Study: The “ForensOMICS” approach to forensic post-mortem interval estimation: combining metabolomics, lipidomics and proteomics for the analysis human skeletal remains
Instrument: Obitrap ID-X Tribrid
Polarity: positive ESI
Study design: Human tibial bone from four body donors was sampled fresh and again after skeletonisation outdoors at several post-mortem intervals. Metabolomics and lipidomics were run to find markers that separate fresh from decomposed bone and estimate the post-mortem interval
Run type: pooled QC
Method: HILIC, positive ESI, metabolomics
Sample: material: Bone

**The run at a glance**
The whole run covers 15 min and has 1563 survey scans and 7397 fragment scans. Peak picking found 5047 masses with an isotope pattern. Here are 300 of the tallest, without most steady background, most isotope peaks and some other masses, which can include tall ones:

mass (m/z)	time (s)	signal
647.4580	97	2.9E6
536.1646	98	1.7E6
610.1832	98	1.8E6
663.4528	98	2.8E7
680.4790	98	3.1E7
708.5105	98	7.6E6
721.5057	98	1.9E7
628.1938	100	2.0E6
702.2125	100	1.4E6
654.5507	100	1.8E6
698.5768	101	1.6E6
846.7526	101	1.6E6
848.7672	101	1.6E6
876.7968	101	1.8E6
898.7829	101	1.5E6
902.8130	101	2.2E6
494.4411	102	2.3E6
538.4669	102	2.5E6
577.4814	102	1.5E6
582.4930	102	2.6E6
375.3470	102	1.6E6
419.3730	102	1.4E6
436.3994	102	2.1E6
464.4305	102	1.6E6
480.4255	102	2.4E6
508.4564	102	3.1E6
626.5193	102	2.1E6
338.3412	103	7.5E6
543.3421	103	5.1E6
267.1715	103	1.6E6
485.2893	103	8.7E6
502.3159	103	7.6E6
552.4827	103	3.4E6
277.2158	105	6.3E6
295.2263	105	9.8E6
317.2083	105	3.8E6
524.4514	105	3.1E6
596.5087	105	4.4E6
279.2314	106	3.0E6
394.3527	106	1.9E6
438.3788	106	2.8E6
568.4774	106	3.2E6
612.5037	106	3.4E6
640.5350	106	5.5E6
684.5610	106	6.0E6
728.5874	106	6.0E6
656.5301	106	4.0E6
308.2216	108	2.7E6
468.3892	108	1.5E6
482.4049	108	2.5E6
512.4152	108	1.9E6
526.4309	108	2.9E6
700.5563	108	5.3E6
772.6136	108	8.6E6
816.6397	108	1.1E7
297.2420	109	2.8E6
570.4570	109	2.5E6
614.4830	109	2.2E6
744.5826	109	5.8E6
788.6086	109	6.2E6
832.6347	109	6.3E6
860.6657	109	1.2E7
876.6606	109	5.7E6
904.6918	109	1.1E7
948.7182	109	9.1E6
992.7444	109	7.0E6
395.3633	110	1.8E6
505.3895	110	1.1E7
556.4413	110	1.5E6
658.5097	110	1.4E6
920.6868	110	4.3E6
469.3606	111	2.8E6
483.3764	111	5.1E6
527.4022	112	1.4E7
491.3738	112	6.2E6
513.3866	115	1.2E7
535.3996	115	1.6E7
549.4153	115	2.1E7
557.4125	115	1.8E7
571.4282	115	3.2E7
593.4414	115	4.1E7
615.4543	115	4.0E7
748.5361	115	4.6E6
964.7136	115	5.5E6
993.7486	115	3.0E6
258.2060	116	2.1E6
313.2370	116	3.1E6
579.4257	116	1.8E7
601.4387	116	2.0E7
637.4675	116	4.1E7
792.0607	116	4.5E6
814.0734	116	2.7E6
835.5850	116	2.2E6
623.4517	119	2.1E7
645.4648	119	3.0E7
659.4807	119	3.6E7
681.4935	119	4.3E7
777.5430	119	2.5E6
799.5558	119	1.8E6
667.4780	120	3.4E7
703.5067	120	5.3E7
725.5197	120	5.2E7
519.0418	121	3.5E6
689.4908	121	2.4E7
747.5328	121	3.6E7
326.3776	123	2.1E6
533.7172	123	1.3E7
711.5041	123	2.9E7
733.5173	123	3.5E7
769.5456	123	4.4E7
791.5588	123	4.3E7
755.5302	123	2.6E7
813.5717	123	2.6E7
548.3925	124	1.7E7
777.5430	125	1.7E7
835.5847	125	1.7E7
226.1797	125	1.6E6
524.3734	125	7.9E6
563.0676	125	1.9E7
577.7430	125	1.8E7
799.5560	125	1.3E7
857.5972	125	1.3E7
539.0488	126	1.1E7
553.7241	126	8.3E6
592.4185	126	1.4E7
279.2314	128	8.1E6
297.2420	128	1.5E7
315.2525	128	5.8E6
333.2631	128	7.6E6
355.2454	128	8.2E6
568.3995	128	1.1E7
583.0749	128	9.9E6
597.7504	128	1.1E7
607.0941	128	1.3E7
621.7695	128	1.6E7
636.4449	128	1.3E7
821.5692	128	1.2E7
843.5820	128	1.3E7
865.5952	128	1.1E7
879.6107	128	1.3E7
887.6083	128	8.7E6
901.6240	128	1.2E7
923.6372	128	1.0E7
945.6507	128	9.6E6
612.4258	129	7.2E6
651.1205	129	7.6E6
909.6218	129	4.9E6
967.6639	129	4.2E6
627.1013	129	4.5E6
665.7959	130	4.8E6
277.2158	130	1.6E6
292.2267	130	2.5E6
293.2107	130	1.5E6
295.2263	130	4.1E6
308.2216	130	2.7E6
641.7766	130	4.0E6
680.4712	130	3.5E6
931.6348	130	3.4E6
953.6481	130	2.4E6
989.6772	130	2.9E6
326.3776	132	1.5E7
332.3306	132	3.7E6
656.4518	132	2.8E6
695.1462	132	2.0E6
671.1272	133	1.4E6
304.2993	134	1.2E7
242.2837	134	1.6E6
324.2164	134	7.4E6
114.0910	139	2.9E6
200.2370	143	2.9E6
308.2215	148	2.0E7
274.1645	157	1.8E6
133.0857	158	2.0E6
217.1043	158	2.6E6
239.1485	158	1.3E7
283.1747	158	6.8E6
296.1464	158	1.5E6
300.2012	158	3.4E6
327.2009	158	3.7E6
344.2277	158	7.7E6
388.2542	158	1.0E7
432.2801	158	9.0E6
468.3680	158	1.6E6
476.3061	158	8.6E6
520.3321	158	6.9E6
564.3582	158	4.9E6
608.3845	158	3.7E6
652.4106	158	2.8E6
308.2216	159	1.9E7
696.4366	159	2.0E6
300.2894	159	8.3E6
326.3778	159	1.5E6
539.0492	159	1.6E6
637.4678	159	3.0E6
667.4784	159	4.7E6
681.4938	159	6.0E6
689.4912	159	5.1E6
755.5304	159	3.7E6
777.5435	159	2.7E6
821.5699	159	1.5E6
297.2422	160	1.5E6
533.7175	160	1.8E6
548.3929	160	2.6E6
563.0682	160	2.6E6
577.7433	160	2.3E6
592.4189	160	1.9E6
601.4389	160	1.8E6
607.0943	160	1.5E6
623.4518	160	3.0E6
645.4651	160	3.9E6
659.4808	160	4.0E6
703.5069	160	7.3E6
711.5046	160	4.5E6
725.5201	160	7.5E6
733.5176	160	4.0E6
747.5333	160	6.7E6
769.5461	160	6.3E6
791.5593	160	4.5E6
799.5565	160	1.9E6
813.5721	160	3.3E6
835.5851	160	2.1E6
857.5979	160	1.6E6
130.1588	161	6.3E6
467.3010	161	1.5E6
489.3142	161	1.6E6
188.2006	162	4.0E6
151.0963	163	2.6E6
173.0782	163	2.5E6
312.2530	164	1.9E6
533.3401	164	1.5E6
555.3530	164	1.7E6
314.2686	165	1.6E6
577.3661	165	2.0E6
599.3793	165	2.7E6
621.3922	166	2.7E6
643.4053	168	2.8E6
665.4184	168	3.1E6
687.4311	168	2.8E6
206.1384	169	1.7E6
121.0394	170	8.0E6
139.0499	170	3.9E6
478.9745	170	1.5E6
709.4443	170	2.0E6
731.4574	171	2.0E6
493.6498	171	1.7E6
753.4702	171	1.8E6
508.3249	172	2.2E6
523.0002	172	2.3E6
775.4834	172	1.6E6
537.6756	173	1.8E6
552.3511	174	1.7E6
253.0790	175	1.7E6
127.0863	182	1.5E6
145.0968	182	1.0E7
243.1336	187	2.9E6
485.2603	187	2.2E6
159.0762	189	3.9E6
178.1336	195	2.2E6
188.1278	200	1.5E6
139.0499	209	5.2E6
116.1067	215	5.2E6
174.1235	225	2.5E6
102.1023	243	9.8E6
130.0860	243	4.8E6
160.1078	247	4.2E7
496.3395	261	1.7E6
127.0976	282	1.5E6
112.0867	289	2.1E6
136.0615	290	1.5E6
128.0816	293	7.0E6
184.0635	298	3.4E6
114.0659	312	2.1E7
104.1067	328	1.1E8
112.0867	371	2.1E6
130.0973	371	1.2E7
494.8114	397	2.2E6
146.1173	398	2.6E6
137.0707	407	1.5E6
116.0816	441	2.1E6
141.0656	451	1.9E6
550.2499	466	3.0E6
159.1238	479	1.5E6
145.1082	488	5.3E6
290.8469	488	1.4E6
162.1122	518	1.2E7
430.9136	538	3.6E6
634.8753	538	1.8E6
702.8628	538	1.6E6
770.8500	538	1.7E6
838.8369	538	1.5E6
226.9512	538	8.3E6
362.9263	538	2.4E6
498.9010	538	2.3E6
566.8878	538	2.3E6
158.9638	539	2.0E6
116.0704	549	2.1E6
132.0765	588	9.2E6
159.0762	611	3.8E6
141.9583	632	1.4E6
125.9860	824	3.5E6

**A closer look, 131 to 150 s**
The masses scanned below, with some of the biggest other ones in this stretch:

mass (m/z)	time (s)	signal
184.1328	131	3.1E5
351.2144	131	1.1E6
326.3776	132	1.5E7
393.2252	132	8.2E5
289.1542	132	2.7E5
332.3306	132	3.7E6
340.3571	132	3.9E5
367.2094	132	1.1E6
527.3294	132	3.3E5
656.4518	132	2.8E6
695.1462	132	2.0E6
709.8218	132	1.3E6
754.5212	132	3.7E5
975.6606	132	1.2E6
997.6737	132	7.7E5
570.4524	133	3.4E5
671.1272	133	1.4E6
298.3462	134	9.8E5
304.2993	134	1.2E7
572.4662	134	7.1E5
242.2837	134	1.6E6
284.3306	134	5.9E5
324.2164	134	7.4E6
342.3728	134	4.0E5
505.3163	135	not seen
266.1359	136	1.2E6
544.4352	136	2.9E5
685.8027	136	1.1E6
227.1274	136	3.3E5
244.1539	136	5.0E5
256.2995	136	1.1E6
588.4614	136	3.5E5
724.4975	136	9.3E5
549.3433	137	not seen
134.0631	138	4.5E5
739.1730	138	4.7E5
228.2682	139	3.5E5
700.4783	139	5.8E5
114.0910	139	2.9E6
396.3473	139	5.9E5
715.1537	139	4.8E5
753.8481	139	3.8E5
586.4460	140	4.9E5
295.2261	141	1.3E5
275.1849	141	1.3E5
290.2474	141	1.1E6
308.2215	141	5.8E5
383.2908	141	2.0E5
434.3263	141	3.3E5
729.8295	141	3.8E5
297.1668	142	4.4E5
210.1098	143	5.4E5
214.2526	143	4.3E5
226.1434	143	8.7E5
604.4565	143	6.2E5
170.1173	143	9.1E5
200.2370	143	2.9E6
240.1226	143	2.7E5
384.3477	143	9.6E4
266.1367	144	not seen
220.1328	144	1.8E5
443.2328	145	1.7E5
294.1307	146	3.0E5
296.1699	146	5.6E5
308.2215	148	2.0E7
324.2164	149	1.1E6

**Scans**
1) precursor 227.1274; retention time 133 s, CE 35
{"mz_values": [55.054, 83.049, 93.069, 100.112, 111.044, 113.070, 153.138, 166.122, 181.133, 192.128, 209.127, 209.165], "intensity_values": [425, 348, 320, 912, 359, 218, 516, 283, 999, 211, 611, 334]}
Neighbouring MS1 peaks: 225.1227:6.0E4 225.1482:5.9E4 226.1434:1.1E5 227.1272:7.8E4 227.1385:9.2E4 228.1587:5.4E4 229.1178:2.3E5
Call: Composition C12H19O4+; not identified further. This scan alone may not settle the call. Some main peaks are unassigned, so the spectrum may be mixed. The spectrum may be mixed.

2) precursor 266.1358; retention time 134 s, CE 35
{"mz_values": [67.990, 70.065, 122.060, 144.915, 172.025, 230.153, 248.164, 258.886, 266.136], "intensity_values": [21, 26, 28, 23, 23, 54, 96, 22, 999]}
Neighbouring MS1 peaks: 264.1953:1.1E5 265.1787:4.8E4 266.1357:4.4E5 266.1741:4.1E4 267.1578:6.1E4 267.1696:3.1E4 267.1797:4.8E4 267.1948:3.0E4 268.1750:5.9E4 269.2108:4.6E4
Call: Composition C12H21NNaO4+; not identified further. Another ion of the same compound would help confirm this.

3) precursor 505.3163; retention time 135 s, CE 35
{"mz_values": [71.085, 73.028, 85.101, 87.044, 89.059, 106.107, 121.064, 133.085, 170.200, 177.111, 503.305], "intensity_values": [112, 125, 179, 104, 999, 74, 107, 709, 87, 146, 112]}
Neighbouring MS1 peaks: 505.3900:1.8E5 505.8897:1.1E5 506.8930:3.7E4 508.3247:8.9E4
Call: Formula candidates: C29H45O7+ 0.19.

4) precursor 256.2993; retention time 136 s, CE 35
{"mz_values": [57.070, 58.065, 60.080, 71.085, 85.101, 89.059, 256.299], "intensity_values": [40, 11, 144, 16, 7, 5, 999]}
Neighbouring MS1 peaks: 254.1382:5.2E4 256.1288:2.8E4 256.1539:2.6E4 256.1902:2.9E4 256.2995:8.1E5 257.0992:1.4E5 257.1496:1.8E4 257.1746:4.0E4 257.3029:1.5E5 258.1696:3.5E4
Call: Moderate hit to Trimethyltetradecylammonium, CCCCCCCCCCCCCC[N+](C)(C)C; C17H38N as [M]+. The formula is firmer than the structure. Chain isomers are possible.
Assigned peaks: 256.299 = C17H38N+ (precursor) | 85.101 = C6H13+ | 71.085 = C5H11+ | 60.080 = C3H10N+ | 58.065 = C3H8N+ | 57.070 = C4H9+

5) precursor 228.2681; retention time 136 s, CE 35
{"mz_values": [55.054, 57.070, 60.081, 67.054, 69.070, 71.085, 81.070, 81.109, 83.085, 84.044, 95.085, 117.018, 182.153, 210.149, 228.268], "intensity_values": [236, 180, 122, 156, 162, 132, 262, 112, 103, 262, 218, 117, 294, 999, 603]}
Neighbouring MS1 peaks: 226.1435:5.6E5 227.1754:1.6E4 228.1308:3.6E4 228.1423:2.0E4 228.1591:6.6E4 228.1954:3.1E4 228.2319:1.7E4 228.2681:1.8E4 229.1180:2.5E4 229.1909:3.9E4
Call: Ion formula probably C15H34N+. The spectrum may be mixed.

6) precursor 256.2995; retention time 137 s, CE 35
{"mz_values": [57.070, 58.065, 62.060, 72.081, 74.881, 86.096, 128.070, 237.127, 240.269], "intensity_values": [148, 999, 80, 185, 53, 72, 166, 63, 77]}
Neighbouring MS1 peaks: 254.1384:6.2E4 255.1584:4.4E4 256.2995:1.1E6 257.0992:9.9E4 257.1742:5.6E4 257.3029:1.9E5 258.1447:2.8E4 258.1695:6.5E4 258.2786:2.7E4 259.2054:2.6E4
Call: Ion C17H38N+, likely [M]+ of C17H38N; structure open.
Candidates, with the chance of each: Trimethyltetradecylammonium, CCCCCCCCCCCCCC[N+](C)(C)C as [M]+, p=0.25 | N,N-dimethylpentadecan-1-amine, CCCCCCCCCCCCCCCN(C)C as [M+H]+, p=0.03 | other, p=0.72
Assigned peaks: 86.096 = C5H12N+ | 72.081 = C4H10N+ | 58.065 = C3H8N+ | 57.070 = C4H9+

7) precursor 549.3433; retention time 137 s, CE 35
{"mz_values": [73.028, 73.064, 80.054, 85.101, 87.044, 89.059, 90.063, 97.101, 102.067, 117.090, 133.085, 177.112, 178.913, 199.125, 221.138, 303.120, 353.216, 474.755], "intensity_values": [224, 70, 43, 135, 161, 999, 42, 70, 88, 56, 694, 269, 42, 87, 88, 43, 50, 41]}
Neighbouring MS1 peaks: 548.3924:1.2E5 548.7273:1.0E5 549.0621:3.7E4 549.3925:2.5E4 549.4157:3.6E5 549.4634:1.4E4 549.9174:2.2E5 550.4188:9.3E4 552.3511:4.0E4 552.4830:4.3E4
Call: Formula candidates: C31H49O8+ 0.14.

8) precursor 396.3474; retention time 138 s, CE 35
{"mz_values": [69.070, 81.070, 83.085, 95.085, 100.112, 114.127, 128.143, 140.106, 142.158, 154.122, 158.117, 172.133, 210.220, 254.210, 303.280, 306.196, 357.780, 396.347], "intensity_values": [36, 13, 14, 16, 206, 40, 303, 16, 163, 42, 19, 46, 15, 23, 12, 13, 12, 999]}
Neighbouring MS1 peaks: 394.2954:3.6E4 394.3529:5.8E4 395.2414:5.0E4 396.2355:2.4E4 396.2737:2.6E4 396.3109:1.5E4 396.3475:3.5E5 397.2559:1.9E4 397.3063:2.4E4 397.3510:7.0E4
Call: Ion C24H46NO3+, likely [M+H]+ of C24H45NO3; structure open. This scan alone may not settle the call.
Candidates for C24H45NO3 [M+H]+, with the chance of each: 4-[(hexadecanoylamino)methyl]cyclohexane-1-carboxylic acid, CCCCCCCCCCCCCCCC(=O)NCC1CCC(C(=O)O)CC1, p=0.19 | other, p=0.81
Assigned peaks: 396.347 = C24H46NO3+ (precursor) | 254.210 = C15H28NO2+ | 210.220 = C14H28N+ | 172.133 = C9H18NO2+ | 158.117 = C8H16NO2+ | 154.122 = C9H16NO+ | 142.158 = C9H20N+ | 140.106 = C8H14NO+ | 128.143 = C8H18N+ | 114.127 = C7H16N+ | 100.112 = C6H14N+ | 95.085 = C7H11+ | 83.085 = C6H11+ | 81.070 = C6H9+ | 69.070 = C5H9+

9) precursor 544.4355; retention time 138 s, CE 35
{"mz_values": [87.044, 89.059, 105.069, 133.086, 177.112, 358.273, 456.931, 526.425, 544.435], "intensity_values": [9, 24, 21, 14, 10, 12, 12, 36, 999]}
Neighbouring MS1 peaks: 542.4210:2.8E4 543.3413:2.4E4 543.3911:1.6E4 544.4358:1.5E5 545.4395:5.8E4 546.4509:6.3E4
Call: Ion formula probably C34H58NO4+.
Assigned peaks: 544.435 = C34H58NO4+ (precursor) | 526.425 = C34H56NO3+ (loss of H2O) | 358.273 = C23H36NO2+ | 105.069 = C8H9+ | 87.044 = C4H7O2+

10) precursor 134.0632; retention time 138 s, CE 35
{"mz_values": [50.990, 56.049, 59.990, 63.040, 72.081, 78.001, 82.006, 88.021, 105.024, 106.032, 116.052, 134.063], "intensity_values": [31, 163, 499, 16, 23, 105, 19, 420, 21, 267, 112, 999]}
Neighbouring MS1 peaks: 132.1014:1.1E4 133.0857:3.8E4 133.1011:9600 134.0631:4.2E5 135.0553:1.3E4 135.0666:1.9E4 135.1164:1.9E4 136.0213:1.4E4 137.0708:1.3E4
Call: Ion C5H12NOS+, likely [M+H]+ of C5H11NOS; structure open.
Assigned peaks: 134.063 = C5H12NOS+ (precursor) | 116.052 = C5H10NS+ (loss of H2O) | 106.032 = C3H8NOS+ (loss of C2H4) | 88.021 = C3H6NS+ (loss of C2H6O) | 78.001 = CH4NOS+ (loss of C4H8) | 72.081 = C4H10N+ (loss of CH2OS) | 59.990 = CH2NS+ (loss of C4H10O) | 56.049 = C3H6N+ (loss of C2H6OS) | 50.990 = H3OS+ (loss of C5H9N)

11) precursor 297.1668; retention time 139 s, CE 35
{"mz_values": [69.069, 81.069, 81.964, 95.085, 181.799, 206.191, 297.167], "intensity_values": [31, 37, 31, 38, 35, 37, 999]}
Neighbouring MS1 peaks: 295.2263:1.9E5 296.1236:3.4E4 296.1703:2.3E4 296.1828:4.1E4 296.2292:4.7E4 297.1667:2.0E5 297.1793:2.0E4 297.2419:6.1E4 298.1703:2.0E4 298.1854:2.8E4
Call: Ion C14H26NaO5+, likely [M+Na]+ of C14H26O5; structure open. Another ion of the same compound would help confirm this.
Assigned peaks: 297.167 = C14H26NaO5+ (precursor) | 95.085 = C7H11+ | 81.069 = C6H9+ | 69.069 = C5H9+

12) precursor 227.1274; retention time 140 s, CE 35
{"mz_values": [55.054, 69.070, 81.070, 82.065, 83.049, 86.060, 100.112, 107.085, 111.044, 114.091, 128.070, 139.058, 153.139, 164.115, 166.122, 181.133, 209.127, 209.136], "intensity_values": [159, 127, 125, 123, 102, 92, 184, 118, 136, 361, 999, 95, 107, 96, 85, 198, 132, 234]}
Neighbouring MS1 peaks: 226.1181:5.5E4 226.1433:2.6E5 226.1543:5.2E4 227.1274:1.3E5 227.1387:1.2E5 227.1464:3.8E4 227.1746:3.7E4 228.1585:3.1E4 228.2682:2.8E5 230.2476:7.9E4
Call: Ion formula probably C12H19O4+. This scan alone may not settle the call. Some main peaks are unassigned, so the spectrum may be mixed. The spectrum may be mixed.

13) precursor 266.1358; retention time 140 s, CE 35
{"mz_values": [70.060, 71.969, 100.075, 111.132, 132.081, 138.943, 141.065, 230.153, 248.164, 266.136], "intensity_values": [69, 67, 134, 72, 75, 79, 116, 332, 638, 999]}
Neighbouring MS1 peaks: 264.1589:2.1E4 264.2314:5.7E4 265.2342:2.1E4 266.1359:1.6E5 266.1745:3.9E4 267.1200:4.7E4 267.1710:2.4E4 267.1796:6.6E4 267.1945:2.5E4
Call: Composition C12H21NNaO4+; not identified further. Another ion of the same compound would help confirm this.

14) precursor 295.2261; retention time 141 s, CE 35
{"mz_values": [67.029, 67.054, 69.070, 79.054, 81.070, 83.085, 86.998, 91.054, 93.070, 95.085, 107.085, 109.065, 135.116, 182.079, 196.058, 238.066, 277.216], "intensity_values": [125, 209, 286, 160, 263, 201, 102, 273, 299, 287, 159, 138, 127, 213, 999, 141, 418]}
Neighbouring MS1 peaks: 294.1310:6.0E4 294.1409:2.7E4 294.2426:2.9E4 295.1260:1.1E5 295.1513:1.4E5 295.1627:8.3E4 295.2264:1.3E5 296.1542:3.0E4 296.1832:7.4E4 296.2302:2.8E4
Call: Composition C18H31O3+; not identified further. The spectrum may be mixed.
Assigned peaks: 277.216 = C18H29O2+ (loss of H2O) | 135.116 = C10H15+ | 109.065 = C7H9O+ | 107.085 = C8H11+ | 95.085 = C7H11+ | 93.070 = C7H9+ | 91.054 = C7H7+ | 83.085 = C6H11+ | 81.070 = C6H9+ | 79.054 = C6H7+ | 69.070 = C5H9+ | 67.054 = C5H7+

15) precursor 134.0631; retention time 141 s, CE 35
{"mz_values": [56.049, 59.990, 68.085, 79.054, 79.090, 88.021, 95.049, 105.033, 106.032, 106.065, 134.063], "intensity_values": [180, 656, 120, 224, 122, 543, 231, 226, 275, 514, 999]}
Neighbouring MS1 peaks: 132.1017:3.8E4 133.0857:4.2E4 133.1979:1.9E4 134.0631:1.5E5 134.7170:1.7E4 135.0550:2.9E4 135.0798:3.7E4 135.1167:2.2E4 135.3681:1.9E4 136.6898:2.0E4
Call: Ion C5H12NOS+, likely [M+H]+ of C5H11NOS; structure open. This scan alone may not settle the call.
Assigned peaks: 134.063 = C5H12NOS+ (precursor) | 106.032 = C3H8NOS+ (loss of C2H4) | 88.021 = C3H6NS+ (loss of C2H6O) | 59.990 = CH2NS+ (loss of C4H10O) | 56.049 = C3H6N+ (loss of C2H6OS)

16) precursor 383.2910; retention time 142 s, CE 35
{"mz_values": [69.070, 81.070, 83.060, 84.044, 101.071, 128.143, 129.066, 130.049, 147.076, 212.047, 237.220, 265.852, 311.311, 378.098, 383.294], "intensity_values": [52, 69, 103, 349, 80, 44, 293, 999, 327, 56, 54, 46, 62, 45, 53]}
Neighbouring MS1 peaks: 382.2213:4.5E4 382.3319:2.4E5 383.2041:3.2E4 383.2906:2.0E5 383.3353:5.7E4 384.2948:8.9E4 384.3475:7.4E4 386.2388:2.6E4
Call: Tentatively the lipid FA 16:1 amide of glutamine (C21H38N2O4, [M+H]+).
Assigned peaks: 237.220 = C16H29O+ | 147.076 = C5H11N2O3+ | 130.049 = C5H8NO3+ | 129.066 = C5H9N2O2+ | 128.143 = C8H18N+ | 101.071 = C4H9N2O+ | 84.044 = C4H6NO+ | 83.060 = C4H7N2+ | 81.070 = C6H9+ | 69.070 = C5H9+

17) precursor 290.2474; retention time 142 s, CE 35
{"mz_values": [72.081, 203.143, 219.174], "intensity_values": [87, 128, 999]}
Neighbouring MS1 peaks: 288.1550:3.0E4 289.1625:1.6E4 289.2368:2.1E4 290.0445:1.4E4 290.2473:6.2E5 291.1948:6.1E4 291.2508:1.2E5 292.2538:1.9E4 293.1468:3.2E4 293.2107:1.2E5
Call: Composition C19H32NO+; not identified further.
Assigned peaks: 219.174 = C15H23O+ (loss of C4H9N) | 203.143 = C14H19O+ (loss of C5H13N) | 72.081 = C4H10N+

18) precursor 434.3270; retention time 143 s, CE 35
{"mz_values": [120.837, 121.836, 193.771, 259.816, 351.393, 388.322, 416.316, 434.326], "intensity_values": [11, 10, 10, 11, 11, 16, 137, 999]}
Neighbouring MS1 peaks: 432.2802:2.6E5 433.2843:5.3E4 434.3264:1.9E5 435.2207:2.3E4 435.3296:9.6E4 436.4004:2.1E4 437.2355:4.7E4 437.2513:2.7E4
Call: Composition C26H44NO4+; not identified further. This scan alone may not settle the call.
Assigned peaks: 434.326 = C26H44NO4+ (precursor) | 416.316 = C26H42NO3+ (loss of H2O)

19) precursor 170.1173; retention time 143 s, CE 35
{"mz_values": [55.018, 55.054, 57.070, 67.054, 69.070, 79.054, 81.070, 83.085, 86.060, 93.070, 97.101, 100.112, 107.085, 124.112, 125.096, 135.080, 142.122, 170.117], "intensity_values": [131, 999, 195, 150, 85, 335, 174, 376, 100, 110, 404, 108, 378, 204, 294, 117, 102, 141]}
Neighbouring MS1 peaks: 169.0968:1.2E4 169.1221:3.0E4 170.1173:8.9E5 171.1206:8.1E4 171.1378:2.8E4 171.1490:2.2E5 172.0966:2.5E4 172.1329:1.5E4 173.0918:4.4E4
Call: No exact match. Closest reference: Azelaic acid, O=C(O)CCCCCCCC(=O)O ([M+H-H2O]+ 171.1016), shifted by -0.9840 (+HN -O). (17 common, 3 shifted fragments) Ion formula C9H16NO2+. Reads as O replaced by NH (such as acid to amide). The scaffold is a hypothesis.
Assigned peaks: 170.117 = C9H16NO2+ (precursor) | 135.080 = C9H11O+ (loss of H2O + NH3) | 125.096 = C8H13O+ (loss of CH3NO) | 124.112 = C8H14N+ (loss of CH2O2) | 107.085 = C8H11+ (loss of CH5NO2) | 100.112 = C6H14N+ (loss of C3H2O2) | 97.101 = C7H13+ (loss of C2H3NO2) | 93.070 = C7H9+ (loss of C2H7NO2) | 86.060 = C4H8NO+ (loss of C5H8O) | 83.085 = C6H11+ (loss of C3H5NO2) | 81.070 = C6H9+ (loss of C3H7NO2) | 79.054 = C6H7+ (loss of C3H9NO2) | 69.070 = C5H9+ | 67.054 = C5H7+ | 55.054 = C4H7+ | 55.018 = C3H3O+

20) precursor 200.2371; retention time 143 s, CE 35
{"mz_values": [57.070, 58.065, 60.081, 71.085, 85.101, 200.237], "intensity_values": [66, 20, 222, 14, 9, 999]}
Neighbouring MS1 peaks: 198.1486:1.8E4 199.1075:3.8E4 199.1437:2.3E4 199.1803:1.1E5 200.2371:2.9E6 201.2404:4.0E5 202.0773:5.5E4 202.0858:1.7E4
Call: Composition C13H30N+; not identified further.
Assigned peaks: 200.237 = C13H30N+ (precursor) | 85.101 = C6H13+ | 71.085 = C5H11+ | 60.081 = C3H10N+ | 58.065 = C3H8N+ | 57.070 = C4H9+

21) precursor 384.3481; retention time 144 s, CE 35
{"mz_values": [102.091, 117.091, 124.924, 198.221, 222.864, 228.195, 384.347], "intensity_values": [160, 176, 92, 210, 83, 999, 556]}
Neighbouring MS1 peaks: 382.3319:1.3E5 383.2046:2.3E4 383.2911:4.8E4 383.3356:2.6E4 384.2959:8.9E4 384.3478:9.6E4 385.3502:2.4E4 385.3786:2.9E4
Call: Composition C23H46NO3+; not identified further. This scan alone may not settle the call.
Assigned peaks: 384.347 = C23H46NO3+ (precursor) | 228.195 = C13H26NO2+ | 198.221 = C13H28N+ | 117.091 = C6H13O2+ | 102.091 = C5H12NO+

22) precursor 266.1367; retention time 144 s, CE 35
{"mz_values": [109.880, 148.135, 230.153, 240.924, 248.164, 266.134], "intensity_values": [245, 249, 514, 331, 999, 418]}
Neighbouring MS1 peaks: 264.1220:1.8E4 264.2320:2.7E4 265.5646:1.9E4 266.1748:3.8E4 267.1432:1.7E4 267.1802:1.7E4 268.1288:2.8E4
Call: Ion formula probably C12H21NNaO4+. Another ion of the same compound would help confirm this. Some main peaks are unassigned, so the spectrum may be mixed.

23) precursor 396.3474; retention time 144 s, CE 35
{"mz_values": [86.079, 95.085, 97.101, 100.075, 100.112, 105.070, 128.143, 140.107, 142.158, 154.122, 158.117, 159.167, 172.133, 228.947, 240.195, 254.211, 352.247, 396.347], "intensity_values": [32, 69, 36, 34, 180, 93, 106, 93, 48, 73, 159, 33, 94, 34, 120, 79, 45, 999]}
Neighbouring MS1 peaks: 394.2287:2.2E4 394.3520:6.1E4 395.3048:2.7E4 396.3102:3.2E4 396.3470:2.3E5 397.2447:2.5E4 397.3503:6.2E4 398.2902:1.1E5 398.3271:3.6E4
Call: Ion C24H46NO3+, likely [M+H]+ of C24H45NO3; structure open. This scan alone may not settle the call.
Candidates for C24H45NO3 [M+H]+, with the chance of each: 4-[(hexadecanoylamino)methyl]cyclohexane-1-carboxylic acid, CCCCCCCCCCCCCCCC(=O)NCC1CCC(C(=O)O)CC1, p=0.19 | other, p=0.81
Assigned peaks: 396.347 = C24H46NO3+ (precursor) | 254.211 = C15H28NO2+ | 240.195 = C14H26NO2+ | 172.133 = C9H18NO2+ | 158.117 = C8H16NO2+ | 154.122 = C9H16NO+ | 142.158 = C9H20N+ | 140.107 = C8H14NO+ | 128.143 = C8H18N+ | 105.070 = C8H9+ | 100.112 = C6H14N+ | 100.075 = C5H10NO+ | 97.101 = C7H13+ | 95.085 = C7H11+

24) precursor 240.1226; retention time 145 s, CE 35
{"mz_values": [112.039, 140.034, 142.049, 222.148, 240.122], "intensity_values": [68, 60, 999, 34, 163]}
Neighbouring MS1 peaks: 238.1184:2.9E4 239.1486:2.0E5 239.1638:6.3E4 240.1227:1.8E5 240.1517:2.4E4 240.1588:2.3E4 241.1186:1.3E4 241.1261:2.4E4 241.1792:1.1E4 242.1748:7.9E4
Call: [M+H]+ of C12H17NO4; best candidate, uncertain: Dihydroisoflavipucine, Cc1cc2c(c(=O)[nH]1)OC(C(O)CC(C)C)O2.
Candidates for C12H17NO4 [M+H]+, with the chance of each: Dihydroisoflavipucine, Cc1cc2c(c(=O)[nH]1)OC(C(O)CC(C)C)O2, p=0.63 | other, p=0.37
Assigned peaks: 240.122 = C12H18NO4+ (precursor) | 142.049 = C6H8NO3+ (loss of C6H10O) | 140.034 = C6H6NO3+ | 112.039 = C5H6NO2+

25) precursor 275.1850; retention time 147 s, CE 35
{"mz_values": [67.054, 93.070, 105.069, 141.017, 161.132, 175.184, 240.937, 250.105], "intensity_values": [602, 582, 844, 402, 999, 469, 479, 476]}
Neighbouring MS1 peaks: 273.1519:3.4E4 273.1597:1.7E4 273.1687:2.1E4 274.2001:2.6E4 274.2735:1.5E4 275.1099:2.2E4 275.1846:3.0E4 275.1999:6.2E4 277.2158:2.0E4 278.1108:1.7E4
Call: Appears at about the same time as scan 11, and together they fit one molecule, C14H26O5, as [M+Na]+ there and [M+H]+ here. So this ion is probably C14H27O5+.
Candidates for C14H26O5 [M+H]+, with the chance of each: CCCC(O)C=CC1C(O)CC(O)C1CC(O)CO, p=0.20 | COC1OC2C(CO)C1CCCCCCC2(O)CO, p=0.03 | other, p=0.77
Assigned peaks: 161.132 = C12H17+ | 105.069 = C8H9+ | 93.070 = C7H9+ | 67.054 = C5H7+

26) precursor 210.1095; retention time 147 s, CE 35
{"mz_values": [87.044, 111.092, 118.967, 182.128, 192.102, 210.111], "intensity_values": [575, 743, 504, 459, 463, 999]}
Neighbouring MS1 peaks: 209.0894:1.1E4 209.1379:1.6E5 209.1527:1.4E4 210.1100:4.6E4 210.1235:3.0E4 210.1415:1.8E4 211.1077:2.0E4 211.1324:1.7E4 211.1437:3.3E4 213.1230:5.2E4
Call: Ion formula probably C9H17NNaO3+. Another ion of the same compound would help confirm this. The spectrum may be mixed.

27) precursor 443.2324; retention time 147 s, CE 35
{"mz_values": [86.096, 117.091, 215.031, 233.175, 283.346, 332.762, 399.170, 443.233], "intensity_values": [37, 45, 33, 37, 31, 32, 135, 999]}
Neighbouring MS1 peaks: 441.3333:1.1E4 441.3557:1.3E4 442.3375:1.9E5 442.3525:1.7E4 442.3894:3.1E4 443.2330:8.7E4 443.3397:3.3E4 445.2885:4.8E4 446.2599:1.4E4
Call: Composition C28H31N2O3+; not identified further.

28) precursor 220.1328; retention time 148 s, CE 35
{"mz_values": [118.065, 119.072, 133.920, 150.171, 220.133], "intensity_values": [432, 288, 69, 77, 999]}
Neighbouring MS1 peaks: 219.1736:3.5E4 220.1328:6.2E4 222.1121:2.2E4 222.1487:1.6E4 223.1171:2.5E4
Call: Ion C13H18NO2+, likely [M+H]+ of C13H17NO2; structure open.
Candidates for C13H17NO2 [M+H]+, with the chance of each: alminoprofen, C=C(C)CNc1ccc(C(C)C(=O)O)cc1, p=0.36 | other, p=0.64
Assigned peaks: 220.133 = C13H18NO2+ (precursor) | 119.072 = C8H9N+• | 118.065 = C8H8N+

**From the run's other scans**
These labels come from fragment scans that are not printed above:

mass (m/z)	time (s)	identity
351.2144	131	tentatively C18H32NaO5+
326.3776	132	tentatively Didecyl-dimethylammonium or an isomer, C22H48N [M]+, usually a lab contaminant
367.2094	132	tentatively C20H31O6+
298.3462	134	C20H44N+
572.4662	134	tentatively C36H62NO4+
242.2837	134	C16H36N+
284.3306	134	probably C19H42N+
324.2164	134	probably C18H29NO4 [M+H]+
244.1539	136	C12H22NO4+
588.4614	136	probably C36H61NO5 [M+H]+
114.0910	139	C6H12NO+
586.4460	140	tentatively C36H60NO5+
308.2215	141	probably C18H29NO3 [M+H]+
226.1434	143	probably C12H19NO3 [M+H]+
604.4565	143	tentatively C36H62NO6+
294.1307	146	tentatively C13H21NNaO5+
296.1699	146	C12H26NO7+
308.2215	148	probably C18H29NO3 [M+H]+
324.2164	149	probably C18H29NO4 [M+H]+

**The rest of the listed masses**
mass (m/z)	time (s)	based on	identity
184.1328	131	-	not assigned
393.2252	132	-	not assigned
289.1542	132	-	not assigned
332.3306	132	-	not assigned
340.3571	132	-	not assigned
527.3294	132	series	probably an ethoxylated polymer, one of a series with steps of C2H4O
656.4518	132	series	probably an ethoxylated polymer, one of a series with steps of C2H4O
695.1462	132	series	probably an ethoxylated polymer, one of a series with steps of C2H4O
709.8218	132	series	probably an ethoxylated polymer, one of a series with steps of C2H4O
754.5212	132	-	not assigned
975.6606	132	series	probably an ethoxylated polymer, one of a series with steps of C2H4O
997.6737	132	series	probably an ethoxylated polymer, one of a series with steps of C2H4O
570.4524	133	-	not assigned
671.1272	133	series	probably an ethoxylated polymer, one of a series with steps of C2H4O
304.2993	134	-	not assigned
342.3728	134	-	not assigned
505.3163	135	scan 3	not assigned
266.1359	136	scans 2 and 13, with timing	probably [M+Na]+ of the molecule that gives 244.1539 (C12H21NO4)
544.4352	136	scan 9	tentatively C34H58NO4+
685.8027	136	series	probably an ethoxylated polymer, one of a series with steps of C2H4O
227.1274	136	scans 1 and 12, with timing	probably [M+H-NH3]+ of the molecule that gives 244.1539 (C12H21NO4)
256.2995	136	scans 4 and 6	tentatively Trimethyltetradecylammonium or an isomer, C17H38N [M]+, usually a lab contaminant
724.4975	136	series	probably an ethoxylated polymer, one of a series with steps of C2H4O
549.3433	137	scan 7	not assigned
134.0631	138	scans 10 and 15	probably C5H11NOS [M+H]+
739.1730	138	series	probably an ethoxylated polymer, one of a series with steps of C2H4O
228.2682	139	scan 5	tentatively C15H34N+ (the spectrum may be mixed)
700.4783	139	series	probably an ethoxylated polymer, one of a series with steps of C2H4O
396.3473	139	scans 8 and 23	probably C24H45NO3 [M+H]+
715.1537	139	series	probably an ethoxylated polymer, one of a series with steps of C2H4O
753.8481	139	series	probably an ethoxylated polymer, one of a series with steps of C2H4O
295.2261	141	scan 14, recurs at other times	C18H31O3+ (the spectrum may be mixed) (perhaps background, or a peak's tail)
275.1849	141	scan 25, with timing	probably [M+H]+ of the molecule that gives 297.1668 (C14H26O5)
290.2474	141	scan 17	C19H32NO+
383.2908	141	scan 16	tentatively FA 16:1 amide of glutamine, C21H38N2O4 [M+H]+
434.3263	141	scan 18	probably C26H44NO4+
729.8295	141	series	probably an ethoxylated polymer, one of a series with steps of C2H4O
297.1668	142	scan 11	probably C14H26O5 [M+Na]+
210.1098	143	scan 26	tentatively C9H17NNaO3+ (the spectrum may be mixed)
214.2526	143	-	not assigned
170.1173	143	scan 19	C9H16NO2+
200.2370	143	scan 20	C13H30N+
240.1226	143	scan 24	tentatively Dihydroisoflavipucine, C12H17NO4 [M+H]+
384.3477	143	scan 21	probably C23H46NO3+
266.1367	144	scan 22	tentatively C12H21NNaO4+ (the spectrum may be mixed) (not in the survey scan, so doubtful)
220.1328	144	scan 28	probably C13H17NO2 [M+H]+
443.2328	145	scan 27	probably C28H31N2O3+

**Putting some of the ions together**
- At 136 s, 3 masses probably come from one molecule, C12H21NO4: 244.1539 [M+H]+, 266.1359 [M+Na]+ and 227.1274 [M+H-NH3]+.
- At 142 s, 2 masses probably come from one molecule, C14H26O5: 297.1668 [M+Na]+ and 275.1849 [M+H]+.